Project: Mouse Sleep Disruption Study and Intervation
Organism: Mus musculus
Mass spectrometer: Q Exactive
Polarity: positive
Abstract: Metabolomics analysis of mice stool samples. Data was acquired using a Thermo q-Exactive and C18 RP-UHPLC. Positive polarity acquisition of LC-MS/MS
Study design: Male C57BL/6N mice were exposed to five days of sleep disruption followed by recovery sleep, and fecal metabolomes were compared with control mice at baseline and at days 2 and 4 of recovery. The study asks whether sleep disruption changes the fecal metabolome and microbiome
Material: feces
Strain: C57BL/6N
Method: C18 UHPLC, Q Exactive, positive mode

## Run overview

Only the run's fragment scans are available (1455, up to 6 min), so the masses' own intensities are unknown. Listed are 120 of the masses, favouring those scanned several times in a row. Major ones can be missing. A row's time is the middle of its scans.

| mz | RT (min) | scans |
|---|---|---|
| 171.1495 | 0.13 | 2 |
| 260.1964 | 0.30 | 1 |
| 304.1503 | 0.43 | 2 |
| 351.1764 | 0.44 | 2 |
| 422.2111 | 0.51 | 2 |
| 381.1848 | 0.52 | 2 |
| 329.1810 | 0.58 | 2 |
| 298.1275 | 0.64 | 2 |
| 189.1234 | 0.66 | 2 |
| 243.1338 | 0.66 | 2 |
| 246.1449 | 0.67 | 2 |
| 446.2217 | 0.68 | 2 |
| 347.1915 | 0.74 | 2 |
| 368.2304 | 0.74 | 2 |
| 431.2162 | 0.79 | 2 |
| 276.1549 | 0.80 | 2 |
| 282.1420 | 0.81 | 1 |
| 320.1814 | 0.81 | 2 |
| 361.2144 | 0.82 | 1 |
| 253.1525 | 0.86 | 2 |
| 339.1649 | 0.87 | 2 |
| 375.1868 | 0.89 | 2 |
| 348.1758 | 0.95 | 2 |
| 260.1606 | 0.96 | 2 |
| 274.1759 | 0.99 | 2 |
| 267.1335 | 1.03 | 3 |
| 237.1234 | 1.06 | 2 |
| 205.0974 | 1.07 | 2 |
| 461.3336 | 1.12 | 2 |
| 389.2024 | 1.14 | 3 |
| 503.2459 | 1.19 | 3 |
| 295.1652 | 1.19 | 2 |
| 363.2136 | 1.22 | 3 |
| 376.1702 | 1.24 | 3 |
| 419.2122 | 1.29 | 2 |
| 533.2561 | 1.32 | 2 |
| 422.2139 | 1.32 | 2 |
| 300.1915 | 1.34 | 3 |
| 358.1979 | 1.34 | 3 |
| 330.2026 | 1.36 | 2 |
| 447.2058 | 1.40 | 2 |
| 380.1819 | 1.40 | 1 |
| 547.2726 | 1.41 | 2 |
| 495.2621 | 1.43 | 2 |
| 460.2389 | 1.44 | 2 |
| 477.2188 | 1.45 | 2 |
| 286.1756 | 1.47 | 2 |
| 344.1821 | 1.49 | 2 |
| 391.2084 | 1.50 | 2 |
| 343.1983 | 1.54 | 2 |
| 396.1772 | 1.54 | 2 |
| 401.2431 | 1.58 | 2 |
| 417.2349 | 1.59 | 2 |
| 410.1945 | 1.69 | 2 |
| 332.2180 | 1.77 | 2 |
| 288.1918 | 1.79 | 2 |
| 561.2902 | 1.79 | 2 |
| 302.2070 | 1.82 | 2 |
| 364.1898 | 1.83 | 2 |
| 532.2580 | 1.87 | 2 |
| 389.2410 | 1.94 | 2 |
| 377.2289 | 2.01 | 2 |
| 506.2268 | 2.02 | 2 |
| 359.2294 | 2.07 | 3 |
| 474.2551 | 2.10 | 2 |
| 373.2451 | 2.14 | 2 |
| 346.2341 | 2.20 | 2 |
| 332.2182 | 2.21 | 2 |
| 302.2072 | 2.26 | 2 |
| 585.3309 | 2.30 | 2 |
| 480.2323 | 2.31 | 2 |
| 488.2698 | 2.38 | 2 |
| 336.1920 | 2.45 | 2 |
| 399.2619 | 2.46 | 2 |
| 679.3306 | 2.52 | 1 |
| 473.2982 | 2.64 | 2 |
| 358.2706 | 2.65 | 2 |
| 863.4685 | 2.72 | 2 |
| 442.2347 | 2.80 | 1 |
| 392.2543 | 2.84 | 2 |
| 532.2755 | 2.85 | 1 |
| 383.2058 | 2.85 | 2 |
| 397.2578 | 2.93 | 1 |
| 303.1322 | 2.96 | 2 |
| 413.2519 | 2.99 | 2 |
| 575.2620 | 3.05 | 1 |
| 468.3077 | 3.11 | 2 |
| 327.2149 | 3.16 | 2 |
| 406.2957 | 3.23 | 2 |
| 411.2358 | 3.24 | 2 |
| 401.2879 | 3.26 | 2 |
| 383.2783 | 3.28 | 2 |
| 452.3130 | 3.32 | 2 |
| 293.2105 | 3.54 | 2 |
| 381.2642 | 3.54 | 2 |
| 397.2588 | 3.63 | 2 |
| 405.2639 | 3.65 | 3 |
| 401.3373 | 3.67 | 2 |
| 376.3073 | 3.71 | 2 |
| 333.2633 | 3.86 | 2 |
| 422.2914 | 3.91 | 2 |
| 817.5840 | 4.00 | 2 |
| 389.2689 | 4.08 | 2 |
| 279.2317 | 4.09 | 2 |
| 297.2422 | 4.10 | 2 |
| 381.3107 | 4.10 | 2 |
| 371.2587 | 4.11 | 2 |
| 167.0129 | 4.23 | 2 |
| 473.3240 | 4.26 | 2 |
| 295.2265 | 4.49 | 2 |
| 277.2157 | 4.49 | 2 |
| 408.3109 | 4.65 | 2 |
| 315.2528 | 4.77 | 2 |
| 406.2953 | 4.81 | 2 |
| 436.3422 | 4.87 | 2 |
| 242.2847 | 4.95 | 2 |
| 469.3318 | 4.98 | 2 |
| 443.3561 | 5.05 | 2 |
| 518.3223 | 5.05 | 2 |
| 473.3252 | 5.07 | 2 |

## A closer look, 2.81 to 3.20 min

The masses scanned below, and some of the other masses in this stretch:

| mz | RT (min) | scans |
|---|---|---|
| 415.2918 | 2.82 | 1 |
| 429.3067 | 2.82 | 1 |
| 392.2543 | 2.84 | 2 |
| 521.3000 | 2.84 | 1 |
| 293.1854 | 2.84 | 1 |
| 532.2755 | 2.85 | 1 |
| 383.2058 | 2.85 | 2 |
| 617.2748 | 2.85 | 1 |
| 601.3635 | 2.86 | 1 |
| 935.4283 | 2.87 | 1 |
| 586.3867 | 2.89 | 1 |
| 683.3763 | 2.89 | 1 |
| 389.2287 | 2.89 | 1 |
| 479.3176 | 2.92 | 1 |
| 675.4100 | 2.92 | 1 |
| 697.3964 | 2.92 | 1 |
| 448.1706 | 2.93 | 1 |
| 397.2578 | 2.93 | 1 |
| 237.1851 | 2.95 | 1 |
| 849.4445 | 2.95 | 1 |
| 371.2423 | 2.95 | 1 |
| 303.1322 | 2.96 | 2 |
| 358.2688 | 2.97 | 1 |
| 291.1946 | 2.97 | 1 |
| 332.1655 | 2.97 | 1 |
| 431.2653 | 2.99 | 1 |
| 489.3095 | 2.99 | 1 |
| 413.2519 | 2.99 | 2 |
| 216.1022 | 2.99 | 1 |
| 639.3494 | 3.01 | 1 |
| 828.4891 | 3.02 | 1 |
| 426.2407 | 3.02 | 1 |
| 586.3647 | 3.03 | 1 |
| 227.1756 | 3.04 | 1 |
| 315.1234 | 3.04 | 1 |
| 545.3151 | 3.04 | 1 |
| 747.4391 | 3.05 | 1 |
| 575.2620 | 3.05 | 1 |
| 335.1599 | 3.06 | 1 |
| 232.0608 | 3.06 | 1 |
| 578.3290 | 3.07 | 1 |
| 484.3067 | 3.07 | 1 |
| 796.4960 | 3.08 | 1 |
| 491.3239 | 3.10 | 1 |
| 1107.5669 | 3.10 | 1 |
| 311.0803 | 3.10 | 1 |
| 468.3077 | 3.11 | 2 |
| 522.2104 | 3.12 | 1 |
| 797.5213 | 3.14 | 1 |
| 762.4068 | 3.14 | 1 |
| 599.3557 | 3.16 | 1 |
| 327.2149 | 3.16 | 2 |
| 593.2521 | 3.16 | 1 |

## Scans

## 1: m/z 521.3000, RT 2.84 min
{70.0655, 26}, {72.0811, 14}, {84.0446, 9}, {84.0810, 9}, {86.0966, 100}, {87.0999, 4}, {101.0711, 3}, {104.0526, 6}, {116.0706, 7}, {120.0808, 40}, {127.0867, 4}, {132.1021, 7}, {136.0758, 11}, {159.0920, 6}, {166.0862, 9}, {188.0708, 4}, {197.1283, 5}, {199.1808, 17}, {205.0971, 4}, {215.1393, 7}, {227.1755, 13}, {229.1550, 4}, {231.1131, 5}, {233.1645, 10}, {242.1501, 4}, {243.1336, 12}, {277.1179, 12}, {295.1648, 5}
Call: Likely formula C26H40N4O7 ([M+H]+, ion C26H41N4O7+). This scan alone may not settle the call. Confidence 0.81.
Annotated peaks:
- 295.1648 C15H23N2O4+
- 277.1179 C14H17N2O4+
- 243.1336 C11H19N2O4+
- 242.1501 C11H20N3O3+
- 233.1645 C14H21N2O+
- 231.1131 C13H15N2O2+
- 227.1755 C12H23N2O2+
- 215.1393 C10H19N2O3+
- 199.1808 C11H23N2O+
- 197.1283 C10H17N2O2+
- 188.0708 C11H10NO2+
- 166.0862 C9H12NO2+
- 159.0920 C10H11N2+
- 136.0758 C8H10NO+
- 132.1021 C6H14NO2+
- 116.0706 C5H10NO2+
- 86.0966 C5H12N+
- 84.0810 C5H10N+
- 84.0446 C4H6NO+
- 72.0811 C4H10N+
- 70.0655 C4H8N+

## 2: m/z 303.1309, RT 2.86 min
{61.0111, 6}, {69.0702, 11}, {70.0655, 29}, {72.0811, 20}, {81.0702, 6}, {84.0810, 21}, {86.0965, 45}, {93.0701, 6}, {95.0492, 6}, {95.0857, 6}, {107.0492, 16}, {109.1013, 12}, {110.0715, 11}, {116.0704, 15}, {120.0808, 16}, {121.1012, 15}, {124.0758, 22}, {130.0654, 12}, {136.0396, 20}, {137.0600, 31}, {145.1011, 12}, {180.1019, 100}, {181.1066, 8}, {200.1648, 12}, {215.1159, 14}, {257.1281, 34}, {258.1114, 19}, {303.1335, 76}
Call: Tentative composition C14H20N2NaO4+. This ion alone may not settle the call. Confidence 0.82.
Annotated peaks:
- 303.1335 precursor
- 258.1114 C13H17NNaO3+ loss of CH3NO
- 215.1159 C11H16N2NaO+ loss of C3H4O3
- 180.1019 C10H14NO2+ loss of C4H6NNaO2
- 145.1011 C11H13+ loss of C3H7N2NaO4
- 137.0600 C8H9O2+ loss of C6H11N2NaO2
- 136.0396 C7H6NO2+ loss of C7H14NNaO2
- 130.0654 C9H8N+ loss of C5H12NNaO4
- 124.0758 C7H10NO+ loss of C7H10NNaO3
- 121.1012 C9H13+ loss of C5H7N2NaO4
- 116.0704 C5H10NO2+ loss of C9H10NNaO2
- 109.1013 C8H13+ loss of C6H7N2NaO4
- 107.0492 C7H7O+ loss of C7H13N2NaO3
- 95.0857 C7H11+
- 95.0492 C6H7O+
- 93.0701 C7H9+
- 86.0965 C5H12N+
- 84.0810 C5H10N+
- 81.0702 C6H9+
- 72.0811 C4H10N+
- 70.0655 C4H8N+
- 69.0702 C5H9+

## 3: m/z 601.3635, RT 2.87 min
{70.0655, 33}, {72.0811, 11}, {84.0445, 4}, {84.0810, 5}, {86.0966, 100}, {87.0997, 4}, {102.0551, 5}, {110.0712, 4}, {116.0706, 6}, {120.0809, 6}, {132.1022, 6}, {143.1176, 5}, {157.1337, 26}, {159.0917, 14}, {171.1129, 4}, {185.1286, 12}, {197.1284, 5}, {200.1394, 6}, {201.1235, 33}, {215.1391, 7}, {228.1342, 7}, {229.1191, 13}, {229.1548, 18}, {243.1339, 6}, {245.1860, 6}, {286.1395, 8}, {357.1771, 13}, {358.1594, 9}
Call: Fragments with one fitting formula: 159.0917 C10H11N2+, 116.0706 C5H10NO2+, 102.0551 C4H8NO2+, 86.0966 C5H12N+, 84.0810 C5H10N+, 72.0811 C4H10N+, 70.0655 C4H8N+. Possible markers: 86.0966 (leucine or isoleucine immonium), 70.0655 (proline immonium). No formula scored well. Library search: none.

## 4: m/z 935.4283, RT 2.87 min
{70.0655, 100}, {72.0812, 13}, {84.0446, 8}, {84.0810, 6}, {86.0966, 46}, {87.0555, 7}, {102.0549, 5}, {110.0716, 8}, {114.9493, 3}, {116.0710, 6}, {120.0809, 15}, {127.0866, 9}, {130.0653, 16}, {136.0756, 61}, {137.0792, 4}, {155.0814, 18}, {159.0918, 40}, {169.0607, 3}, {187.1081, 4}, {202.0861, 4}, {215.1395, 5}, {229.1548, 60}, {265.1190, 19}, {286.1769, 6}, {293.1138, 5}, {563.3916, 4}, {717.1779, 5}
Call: Likely formula C44H58N10O13 ([M+H]+, ion C44H59N10O13+). Confidence 0.71.
Annotated peaks:
- 229.1548 C11H21N2O3+
- 215.1395 C10H19N2O3+
- 159.0918 C10H11N2+
- 155.0814 C7H11N2O2+
- 136.0756 C8H10NO+
- 130.0653 C9H8N+
- 127.0866 C6H11N2O+
- 116.0710 C5H10NO2+
- 110.0716 C5H8N3+
- 102.0549 C4H8NO2+
- 87.0555 C3H7N2O+
- 86.0966 C5H12N+
- 84.0810 C5H10N+
- 84.0446 C4H6NO+
- 72.0812 C4H10N+
- 70.0655 C4H8N+

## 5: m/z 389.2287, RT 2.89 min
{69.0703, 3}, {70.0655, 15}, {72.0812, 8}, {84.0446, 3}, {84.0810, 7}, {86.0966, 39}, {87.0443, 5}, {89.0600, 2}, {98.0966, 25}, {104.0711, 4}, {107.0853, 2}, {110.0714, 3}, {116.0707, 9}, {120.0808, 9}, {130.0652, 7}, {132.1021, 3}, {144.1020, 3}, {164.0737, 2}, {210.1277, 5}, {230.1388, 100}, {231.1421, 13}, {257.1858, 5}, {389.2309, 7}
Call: Fragments with one fitting formula: 130.0652 C9H8N+, 116.0707 C5H10NO2+, 98.0966 C6H12N+, 87.0443 C4H7O2+, 86.0966 C5H12N+, 84.0810 C5H10N+, 72.0812 C4H10N+, 70.0655 C4H8N+. Possible markers: 86.0966 (leucine or isoleucine immonium), 70.0655 (proline immonium). Tentative formulas, best first: C18H33N2O7+ 0.26. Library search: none.

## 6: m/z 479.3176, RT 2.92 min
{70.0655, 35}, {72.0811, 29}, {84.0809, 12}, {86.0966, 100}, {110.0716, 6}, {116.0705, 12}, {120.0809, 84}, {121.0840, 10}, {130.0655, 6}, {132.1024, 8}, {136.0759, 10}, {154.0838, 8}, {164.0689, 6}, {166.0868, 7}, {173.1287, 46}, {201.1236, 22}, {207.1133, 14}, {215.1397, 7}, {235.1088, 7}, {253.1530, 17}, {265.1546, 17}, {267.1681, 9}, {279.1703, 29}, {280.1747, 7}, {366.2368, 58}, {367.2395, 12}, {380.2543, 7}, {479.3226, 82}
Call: Tentative composition C23H44N4NaO5+. Confidence 0.51.
Annotated peaks:
- 479.3226 precursor
- 279.1703 C15H23N2O3+
- 265.1546 C14H21N2O3+
- 253.1530 C11H22N2NaO3+
- 207.1133 C11H15N2O2+
- 201.1236 C9H17N2O3+
- 173.1287 C8H17N2O2+
- 166.0868 C9H12NO2+
- 164.0689 C7H11NNaO2+
- 154.0838 C6H13NNaO2+
- 136.0759 C8H10NO+
- 132.1024 C6H14NO2+
- 130.0655 C9H8N+
- 116.0705 C5H10NO2+
- 110.0716 C5H8N3+
- 86.0966 C5H12N+
- 84.0809 C5H10N+
- 72.0811 C4H10N+
- 70.0655 C4H8N+

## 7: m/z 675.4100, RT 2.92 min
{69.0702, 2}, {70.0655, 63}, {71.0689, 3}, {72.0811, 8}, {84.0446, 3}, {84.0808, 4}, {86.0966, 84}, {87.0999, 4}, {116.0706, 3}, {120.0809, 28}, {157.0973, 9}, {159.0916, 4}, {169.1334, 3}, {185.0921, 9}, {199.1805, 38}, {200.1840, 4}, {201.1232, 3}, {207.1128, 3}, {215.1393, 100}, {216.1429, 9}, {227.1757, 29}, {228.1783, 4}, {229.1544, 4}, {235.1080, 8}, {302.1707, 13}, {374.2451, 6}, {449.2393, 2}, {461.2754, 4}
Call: Fragments with one fitting formula: 86.0966 C5H12N+, 72.0811 C4H10N+, 70.0655 C4H8N+. Possible markers: 86.0966 (leucine or isoleucine immonium), 70.0655 (proline immonium). No formula scored well. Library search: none.

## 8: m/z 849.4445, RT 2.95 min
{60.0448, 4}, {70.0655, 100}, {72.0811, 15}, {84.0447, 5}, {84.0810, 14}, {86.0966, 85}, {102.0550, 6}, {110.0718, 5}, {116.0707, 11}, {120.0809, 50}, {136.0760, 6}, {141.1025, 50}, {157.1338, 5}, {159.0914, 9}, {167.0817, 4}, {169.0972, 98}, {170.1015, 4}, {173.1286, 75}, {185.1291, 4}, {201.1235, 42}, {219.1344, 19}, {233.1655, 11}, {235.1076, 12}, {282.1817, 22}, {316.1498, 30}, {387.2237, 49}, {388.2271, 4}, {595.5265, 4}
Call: Fragments with one fitting formula: 159.0914 C10H11N2+, 116.0707 C5H10NO2+, 102.0550 C4H8NO2+, 86.0966 C5H12N+, 84.0810 C5H10N+, 72.0811 C4H10N+, 70.0655 C4H8N+. Possible markers: 86.0966 (leucine or isoleucine immonium), 70.0655 (proline immonium). No formula scored well. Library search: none.

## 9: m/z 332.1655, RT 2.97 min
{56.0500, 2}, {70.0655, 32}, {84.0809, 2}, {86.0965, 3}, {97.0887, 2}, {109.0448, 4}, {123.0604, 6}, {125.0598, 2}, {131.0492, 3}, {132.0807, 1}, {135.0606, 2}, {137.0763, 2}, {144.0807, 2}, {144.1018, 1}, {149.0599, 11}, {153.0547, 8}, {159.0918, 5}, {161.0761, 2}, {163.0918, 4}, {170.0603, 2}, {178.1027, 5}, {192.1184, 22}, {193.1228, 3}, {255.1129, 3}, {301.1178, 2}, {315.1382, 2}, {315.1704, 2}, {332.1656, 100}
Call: Tentatively COc1cc(OCC2CNCCC2c2ccc(F)cc2)ccc1O (C19H22FNO3, [M+H]+). Confidence 0.64.
Structure candidates for C19H22FNO3 [M+H]+, most likely first:
- COc1cc(OCC2CNCCC2c2ccc(F)cc2)ccc1O (0.64)
- COc1ccc(OCC2CNCCC2c2ccc(F)cc2)cc1O (0.07)
- something else (0.29)
Annotated peaks:
- 332.1656 precursor
- 315.1382 C19H20FO3+ loss of NH3
- 192.1184 C12H15FN+ loss of C7H8O3
- 178.1027 C11H13FN+ loss of C8H10O3
- 163.0918 C11H12F+ loss of C8H11NO3
- 161.0761 C11H10F+ loss of C8H13NO3
- 153.0547 C8H9O3+ loss of C11H14FN
- 149.0599 C9H9O2+ loss of C10H14FNO
- 144.1018 C7H14NO2+ loss of C12H9FO
- 144.0807 C10H10N+ loss of C9H13FO3
- 137.0763 C9H10F+ loss of C10H13NO3
- 135.0606 C9H8F+ loss of C10H15NO3
- 132.0807 C9H10N+
- 131.0492 C9H7O+
- 125.0598 C7H9O2+
- 123.0604 C8H8F+
- 109.0448 C7H6F+
- 86.0965 C5H12N+
- 84.0809 C5H10N+
- 70.0655 C4H8N+
- 56.0500 C3H6N+

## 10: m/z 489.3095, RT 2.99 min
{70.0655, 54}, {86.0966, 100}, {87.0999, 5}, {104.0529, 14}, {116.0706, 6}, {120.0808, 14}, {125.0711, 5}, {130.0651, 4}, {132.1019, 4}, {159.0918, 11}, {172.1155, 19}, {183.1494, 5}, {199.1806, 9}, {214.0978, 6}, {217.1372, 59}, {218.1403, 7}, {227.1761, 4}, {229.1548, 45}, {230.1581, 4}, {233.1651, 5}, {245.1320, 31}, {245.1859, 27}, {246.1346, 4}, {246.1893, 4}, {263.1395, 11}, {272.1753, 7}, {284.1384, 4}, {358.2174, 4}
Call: Likely formula C26H40N4O5 ([M+H]+, ion C26H41N4O5+). This scan alone may not settle the call. Confidence 0.88.
Annotated peaks:
- 358.2174 C25H28NO+
- 272.1753 C16H22N3O+
- 263.1395 C14H19N2O3+
- 245.1859 C12H25N2O3+
- 245.1320 C19H17+
- 233.1651 C14H21N2O+
- 229.1548 C11H21N2O3+
- 227.1761 C12H23N2O2+
- 214.0978 C12H12N3O+
- 199.1806 C11H23N2O+
- 183.1494 C10H19N2O+
- 159.0918 C10H11N2+
- 125.0711 C6H9N2O+
- 116.0706 C5H10NO2+
- 86.0966 C5H12N+
- 70.0655 C4H8N+

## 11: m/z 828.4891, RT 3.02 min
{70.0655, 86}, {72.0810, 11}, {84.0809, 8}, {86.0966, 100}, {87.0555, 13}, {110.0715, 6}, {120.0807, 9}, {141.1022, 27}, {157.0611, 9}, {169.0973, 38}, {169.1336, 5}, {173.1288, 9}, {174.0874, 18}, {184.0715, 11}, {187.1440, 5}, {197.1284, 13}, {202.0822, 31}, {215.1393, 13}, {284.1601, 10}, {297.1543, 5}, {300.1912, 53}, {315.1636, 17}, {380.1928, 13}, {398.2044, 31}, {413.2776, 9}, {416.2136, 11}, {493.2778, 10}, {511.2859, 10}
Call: Tentative composition C42H66N7O10+. This ion alone may not settle the call. Confidence 0.58.
Annotated peaks:
- 511.2859 C23H39N6O7+
- 300.1912 C14H26N3O4+
- 284.1601 C13H22N3O4+
- 215.1393 C10H19N2O3+
- 202.0822 C7H12N3O4+
- 197.1284 C10H17N2O2+
- 187.1440 C9H19N2O2+
- 184.0715 C7H10N3O3+
- 174.0874 C6H12N3O3+
- 173.1288 C8H17N2O2+
- 169.1336 C9H17N2O+
- 169.0973 C8H13N2O2+
- 157.0611 C6H9N2O3+
- 141.1022 C7H13N2O+
- 110.0715 C5H8N3+
- 87.0555 C3H7N2O+
- 86.0966 C5H12N+
- 84.0809 C5H10N+
- 72.0810 C4H10N+
- 70.0655 C4H8N+

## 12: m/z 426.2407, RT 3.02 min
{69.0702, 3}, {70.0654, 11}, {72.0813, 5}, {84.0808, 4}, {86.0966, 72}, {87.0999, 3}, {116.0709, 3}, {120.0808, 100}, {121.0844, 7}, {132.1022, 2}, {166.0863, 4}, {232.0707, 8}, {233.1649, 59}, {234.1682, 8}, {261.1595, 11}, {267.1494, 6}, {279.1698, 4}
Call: Likely formula C24H31N3O4 ([M+H]+, ion C24H32N3O4+). Confidence 0.99.
Structure candidates for C24H31N3O4 [M+H]+, most likely first:
- Phe-Leu-Phe, CC(C)CC(NC(=O)C(N)Cc1ccccc1)C(=O)NC(Cc1ccccc1)C(=O)O (0.25)
- Leu-Phe-Phe, CC(C)CC(N)C(=O)NC(Cc1ccccc1)C(=O)NC(Cc1ccccc1)C(=O)O (0.14)
- Phe-Phe-Leu, CC(C)CC(NC(=O)C(Cc1ccccc1)NC(=O)C(N)Cc1ccccc1)C(=O)O (0.04)
- Phe-Ile-Phe, CCC(C)C(NC(=O)C(N)Cc1ccccc1)C(=O)NC(Cc1ccccc1)C(=O)O (0.03)
- something else (0.54)
Annotated peaks:
- 267.1494 C17H19N2O+ loss of C7H13NO3
- 261.1595 C15H21N2O2+ loss of C9H11NO2
- 233.1649 C14H21N2O+ loss of C10H11NO3
- 232.0707 C11H10N3O3+ loss of C13H22O
- 166.0863 C9H12NO2+
- 86.0966 C5H12N+
- 84.0808 C5H10N+
- 72.0813 C4H10N+
- 70.0654 C4H8N+

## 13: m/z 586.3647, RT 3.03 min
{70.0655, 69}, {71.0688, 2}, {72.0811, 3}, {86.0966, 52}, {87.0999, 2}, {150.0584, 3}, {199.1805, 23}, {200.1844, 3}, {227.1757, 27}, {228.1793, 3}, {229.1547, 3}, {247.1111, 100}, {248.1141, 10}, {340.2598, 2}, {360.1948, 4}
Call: Likely formula C28H51N5O6S ([M+H]+, ion C28H52N5O6S+). This scan alone may not settle the call. Confidence 0.89.
Annotated peaks:
- 227.1757 C12H23N2O2+
- 199.1805 C11H23N2O+
- 86.0966 C5H12N+
- 70.0655 C4H8N+

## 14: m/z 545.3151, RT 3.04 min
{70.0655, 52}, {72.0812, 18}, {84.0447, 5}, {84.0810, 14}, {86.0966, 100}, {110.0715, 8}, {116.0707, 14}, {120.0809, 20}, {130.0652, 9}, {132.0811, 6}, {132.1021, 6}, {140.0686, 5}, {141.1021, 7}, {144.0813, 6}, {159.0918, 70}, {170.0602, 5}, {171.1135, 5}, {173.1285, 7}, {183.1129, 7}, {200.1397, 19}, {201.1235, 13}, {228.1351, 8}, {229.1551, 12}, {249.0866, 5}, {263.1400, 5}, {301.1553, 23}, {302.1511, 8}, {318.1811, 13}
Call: Fragments with one fitting formula: 159.0918 C10H11N2+, 144.0813 C10H10N+, 132.0811 C9H10N+, 130.0652 C9H8N+, 116.0707 C5H10NO2+, 86.0966 C5H12N+, 84.0810 C5H10N+, 72.0812 C4H10N+, 70.0655 C4H8N+. Possible markers: 159.0918 (tryptophan immonium), 86.0966 (leucine or isoleucine immonium), 70.0655 (proline immonium). No formula scored well. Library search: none.

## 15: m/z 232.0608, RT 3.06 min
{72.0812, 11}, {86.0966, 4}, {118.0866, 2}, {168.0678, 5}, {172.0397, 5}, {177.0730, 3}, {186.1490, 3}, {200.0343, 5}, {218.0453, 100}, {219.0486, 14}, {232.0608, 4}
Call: Tentative composition C12H10NO4+. Confidence 0.59.
Annotated peaks:
- 232.0608 precursor
- 218.0453 C11H8NO4+ loss of CH2
- 200.0343 C11H6NO3+ loss of CH4O
- 172.0397 C10H6NO2+ loss of C2H4O2

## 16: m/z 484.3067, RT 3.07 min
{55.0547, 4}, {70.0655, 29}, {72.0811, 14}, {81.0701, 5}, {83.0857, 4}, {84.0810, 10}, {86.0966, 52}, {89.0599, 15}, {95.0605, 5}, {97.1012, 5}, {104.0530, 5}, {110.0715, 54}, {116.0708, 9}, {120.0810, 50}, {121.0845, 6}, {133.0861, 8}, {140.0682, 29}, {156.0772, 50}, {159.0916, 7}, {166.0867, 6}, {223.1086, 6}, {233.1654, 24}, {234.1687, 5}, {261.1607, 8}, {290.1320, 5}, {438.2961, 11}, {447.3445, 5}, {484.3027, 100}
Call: Fragments with one fitting formula: 159.0916 C10H11N2+, 116.0708 C5H10NO2+, 97.1012 C7H13+, 95.0605 C5H7N2+, 89.0599 C4H9O2+, 86.0966 C5H12N+, 84.0810 C5H10N+, 83.0857 C6H11+, 81.0701 C6H9+, 72.0811 C4H10N+, 70.0655 C4H8N+, 55.0547 C4H7+. Possible markers: 89.0599 (polyethylene glycol unit), 86.0966 (leucine or isoleucine immonium), 84.0810 (lysine or pipecolate immonium). No formula scored well. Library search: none.

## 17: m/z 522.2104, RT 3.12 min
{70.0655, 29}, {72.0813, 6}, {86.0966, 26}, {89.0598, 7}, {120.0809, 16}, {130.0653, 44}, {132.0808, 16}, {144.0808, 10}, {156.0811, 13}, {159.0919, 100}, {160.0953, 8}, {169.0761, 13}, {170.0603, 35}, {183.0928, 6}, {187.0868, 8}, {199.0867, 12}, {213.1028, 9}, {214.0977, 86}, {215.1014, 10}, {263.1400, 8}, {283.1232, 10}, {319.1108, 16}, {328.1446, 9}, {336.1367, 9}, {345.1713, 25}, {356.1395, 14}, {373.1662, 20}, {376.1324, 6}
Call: Fragments with one fitting formula: 159.0919 C10H11N2+, 156.0811 C11H10N+, 144.0808 C10H10N+, 132.0808 C9H10N+, 130.0653 C9H8N+, 89.0598 C4H9O2+, 86.0966 C5H12N+, 72.0813 C4H10N+, 70.0655 C4H8N+. Possible markers: 159.0919 (tryptophan immonium), 130.0653 (indole methylene), 86.0966 (leucine or isoleucine immonium). No formula scored well. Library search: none.

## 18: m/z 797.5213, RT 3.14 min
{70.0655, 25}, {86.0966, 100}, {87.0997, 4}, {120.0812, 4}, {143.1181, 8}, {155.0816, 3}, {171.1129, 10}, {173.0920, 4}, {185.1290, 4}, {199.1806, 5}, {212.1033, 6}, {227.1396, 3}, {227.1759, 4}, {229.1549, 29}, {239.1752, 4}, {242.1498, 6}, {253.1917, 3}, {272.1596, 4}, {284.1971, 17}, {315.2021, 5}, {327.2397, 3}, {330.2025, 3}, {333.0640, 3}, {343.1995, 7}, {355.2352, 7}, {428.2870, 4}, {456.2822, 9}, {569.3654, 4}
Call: Fragments with one fitting formula: 86.0966 C5H12N+, 70.0655 C4H8N+. Possible markers: 86.0966 (leucine or isoleucine immonium), 70.0655 (proline immonium). No formula scored well. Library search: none.

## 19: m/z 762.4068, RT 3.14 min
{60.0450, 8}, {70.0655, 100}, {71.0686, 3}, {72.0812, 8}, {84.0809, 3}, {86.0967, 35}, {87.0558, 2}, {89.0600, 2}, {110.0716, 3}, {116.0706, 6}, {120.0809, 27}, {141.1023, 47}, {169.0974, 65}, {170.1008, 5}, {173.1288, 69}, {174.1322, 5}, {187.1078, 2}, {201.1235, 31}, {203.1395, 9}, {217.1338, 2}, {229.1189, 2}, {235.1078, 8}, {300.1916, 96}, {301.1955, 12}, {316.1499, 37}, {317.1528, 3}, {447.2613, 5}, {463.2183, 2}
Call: Fragments with one fitting formula: 116.0706 C5H10NO2+, 86.0967 C5H12N+, 72.0812 C4H10N+, 70.0655 C4H8N+, 60.0450 C2H6NO+. Possible markers: 86.0967 (leucine or isoleucine immonium), 70.0655 (proline immonium). No formula scored well. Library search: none.

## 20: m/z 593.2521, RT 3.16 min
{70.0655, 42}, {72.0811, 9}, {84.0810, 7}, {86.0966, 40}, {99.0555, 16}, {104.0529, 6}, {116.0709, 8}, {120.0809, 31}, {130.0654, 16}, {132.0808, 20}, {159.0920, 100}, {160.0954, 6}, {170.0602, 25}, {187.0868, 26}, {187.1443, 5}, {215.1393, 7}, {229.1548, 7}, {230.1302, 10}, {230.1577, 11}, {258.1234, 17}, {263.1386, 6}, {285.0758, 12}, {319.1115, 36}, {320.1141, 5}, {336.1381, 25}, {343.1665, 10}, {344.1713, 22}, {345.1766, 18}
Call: Likely formula C30H36N6O5S ([M+H]+, ion C30H37N6O5S+). Confidence 0.86.
Structure candidates for C30H36N6O5S [M+H]+, most likely first:
- CSCCC(NC(=O)C(Cc1c[nH]c2ccccc12)NC(=O)C(Cc1c[nH]c2ccccc12)NC(=O)C(C)N)C(=O)O (in silico) (0.09)
- CSCCC(NC(=O)C(Cc1c[nH]c2ccccc12)NC(=O)C(C)NC(=O)C(N)Cc1c[nH]c2ccccc12)C(=O)O (in silico) (0.06)
- something else (0.85)
Annotated peaks:
- 344.1713 C17H22N5O3+
- 263.1386 C14H19N2O3+
- 230.1577 C12H24NOS+
- 229.1548 C11H21N2O3+
- 215.1393 C10H19N2O3+
- 187.1443 C9H19N2O2+
- 187.0868 C11H11N2O+
- 159.0920 C10H11N2+
- 132.0808 C9H10N+
- 130.0654 C9H8N+
- 116.0709 C5H10NO2+
- 104.0529 C4H10NS+
- 99.0555 C4H7N2O+
- 86.0966 C5H12N+
- 84.0810 C5H10N+
- 72.0811 C4H10N+
- 70.0655 C4H8N+

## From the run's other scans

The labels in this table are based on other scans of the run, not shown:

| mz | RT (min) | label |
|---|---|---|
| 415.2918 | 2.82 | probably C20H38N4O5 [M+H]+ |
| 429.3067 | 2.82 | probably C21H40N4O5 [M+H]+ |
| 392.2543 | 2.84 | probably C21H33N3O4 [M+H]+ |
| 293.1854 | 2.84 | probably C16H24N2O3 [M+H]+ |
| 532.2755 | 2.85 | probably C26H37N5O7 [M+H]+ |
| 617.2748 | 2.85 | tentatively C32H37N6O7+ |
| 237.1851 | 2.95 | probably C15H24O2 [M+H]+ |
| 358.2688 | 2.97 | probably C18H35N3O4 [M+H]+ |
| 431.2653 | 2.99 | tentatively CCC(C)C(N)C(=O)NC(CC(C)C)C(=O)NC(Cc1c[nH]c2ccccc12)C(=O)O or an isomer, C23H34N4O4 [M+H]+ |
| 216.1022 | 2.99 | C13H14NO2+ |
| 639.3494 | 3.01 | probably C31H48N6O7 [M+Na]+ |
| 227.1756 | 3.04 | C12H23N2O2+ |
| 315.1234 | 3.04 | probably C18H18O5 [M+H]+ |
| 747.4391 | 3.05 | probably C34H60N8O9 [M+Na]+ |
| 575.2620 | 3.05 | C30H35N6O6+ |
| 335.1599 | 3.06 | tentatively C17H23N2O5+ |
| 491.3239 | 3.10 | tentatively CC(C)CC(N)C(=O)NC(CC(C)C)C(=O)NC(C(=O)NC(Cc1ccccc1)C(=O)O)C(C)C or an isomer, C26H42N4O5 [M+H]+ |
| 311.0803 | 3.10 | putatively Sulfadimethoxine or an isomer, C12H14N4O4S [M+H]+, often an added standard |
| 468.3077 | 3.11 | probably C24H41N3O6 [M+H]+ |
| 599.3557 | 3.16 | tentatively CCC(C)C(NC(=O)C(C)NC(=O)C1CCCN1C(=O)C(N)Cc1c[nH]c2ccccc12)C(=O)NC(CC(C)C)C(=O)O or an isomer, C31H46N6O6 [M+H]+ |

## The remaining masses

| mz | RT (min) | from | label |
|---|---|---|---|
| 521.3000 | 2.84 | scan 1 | probably C26H40N4O7 [M+H]+ |
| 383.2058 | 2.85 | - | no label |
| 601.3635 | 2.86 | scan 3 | no label |
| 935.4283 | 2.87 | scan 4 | probably C44H58N10O13 [M+H]+ |
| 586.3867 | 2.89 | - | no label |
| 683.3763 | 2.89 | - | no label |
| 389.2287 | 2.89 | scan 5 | no label |
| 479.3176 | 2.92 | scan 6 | tentatively C23H44N4NaO5+ |
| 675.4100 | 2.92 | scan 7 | no label |
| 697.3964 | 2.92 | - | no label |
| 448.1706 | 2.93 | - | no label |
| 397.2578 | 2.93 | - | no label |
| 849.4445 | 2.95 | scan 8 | no label |
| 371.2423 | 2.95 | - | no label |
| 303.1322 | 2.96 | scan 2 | tentatively C14H20N2NaO4+ |
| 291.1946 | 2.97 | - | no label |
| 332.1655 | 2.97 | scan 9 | tentatively COc1cc(OCC2CNCCC2c2ccc(F)cc2)ccc1O, C19H22FNO3 [M+H]+ |
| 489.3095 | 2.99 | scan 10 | probably C26H40N4O5 [M+H]+ |
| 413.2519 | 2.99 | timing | probably [M+H-H2O]+ of the molecule that gives 431.2653 (C23H34N4O4) |
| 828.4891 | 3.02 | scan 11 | tentatively C42H66N7O10+ |
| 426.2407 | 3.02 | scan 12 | probably C24H31N3O4 [M+H]+ |
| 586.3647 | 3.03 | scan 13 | probably C28H51N5O6S [M+H]+ |
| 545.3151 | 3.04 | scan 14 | no label |
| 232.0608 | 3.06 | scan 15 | tentatively C12H10NO4+ |
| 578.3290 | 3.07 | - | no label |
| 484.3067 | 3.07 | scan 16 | no label |
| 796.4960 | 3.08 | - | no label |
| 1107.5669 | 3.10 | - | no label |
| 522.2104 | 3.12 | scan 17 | no label |
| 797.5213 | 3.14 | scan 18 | no label |
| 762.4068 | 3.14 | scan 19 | no label |
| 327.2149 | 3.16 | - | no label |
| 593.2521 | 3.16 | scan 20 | probably C30H36N6O5S [M+H]+ |

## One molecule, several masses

- At 2.99 min, 2 masses probably come from one molecule, tentatively CCC(C)C(N)C(=O)NC(CC(C)C)C(=O)NC(Cc1c[nH]c2ccccc12)C(=O)O or an isomer (C23H34N4O4): 431.2653 [M+H]+ and 413.2519 [M+H-H2O]+.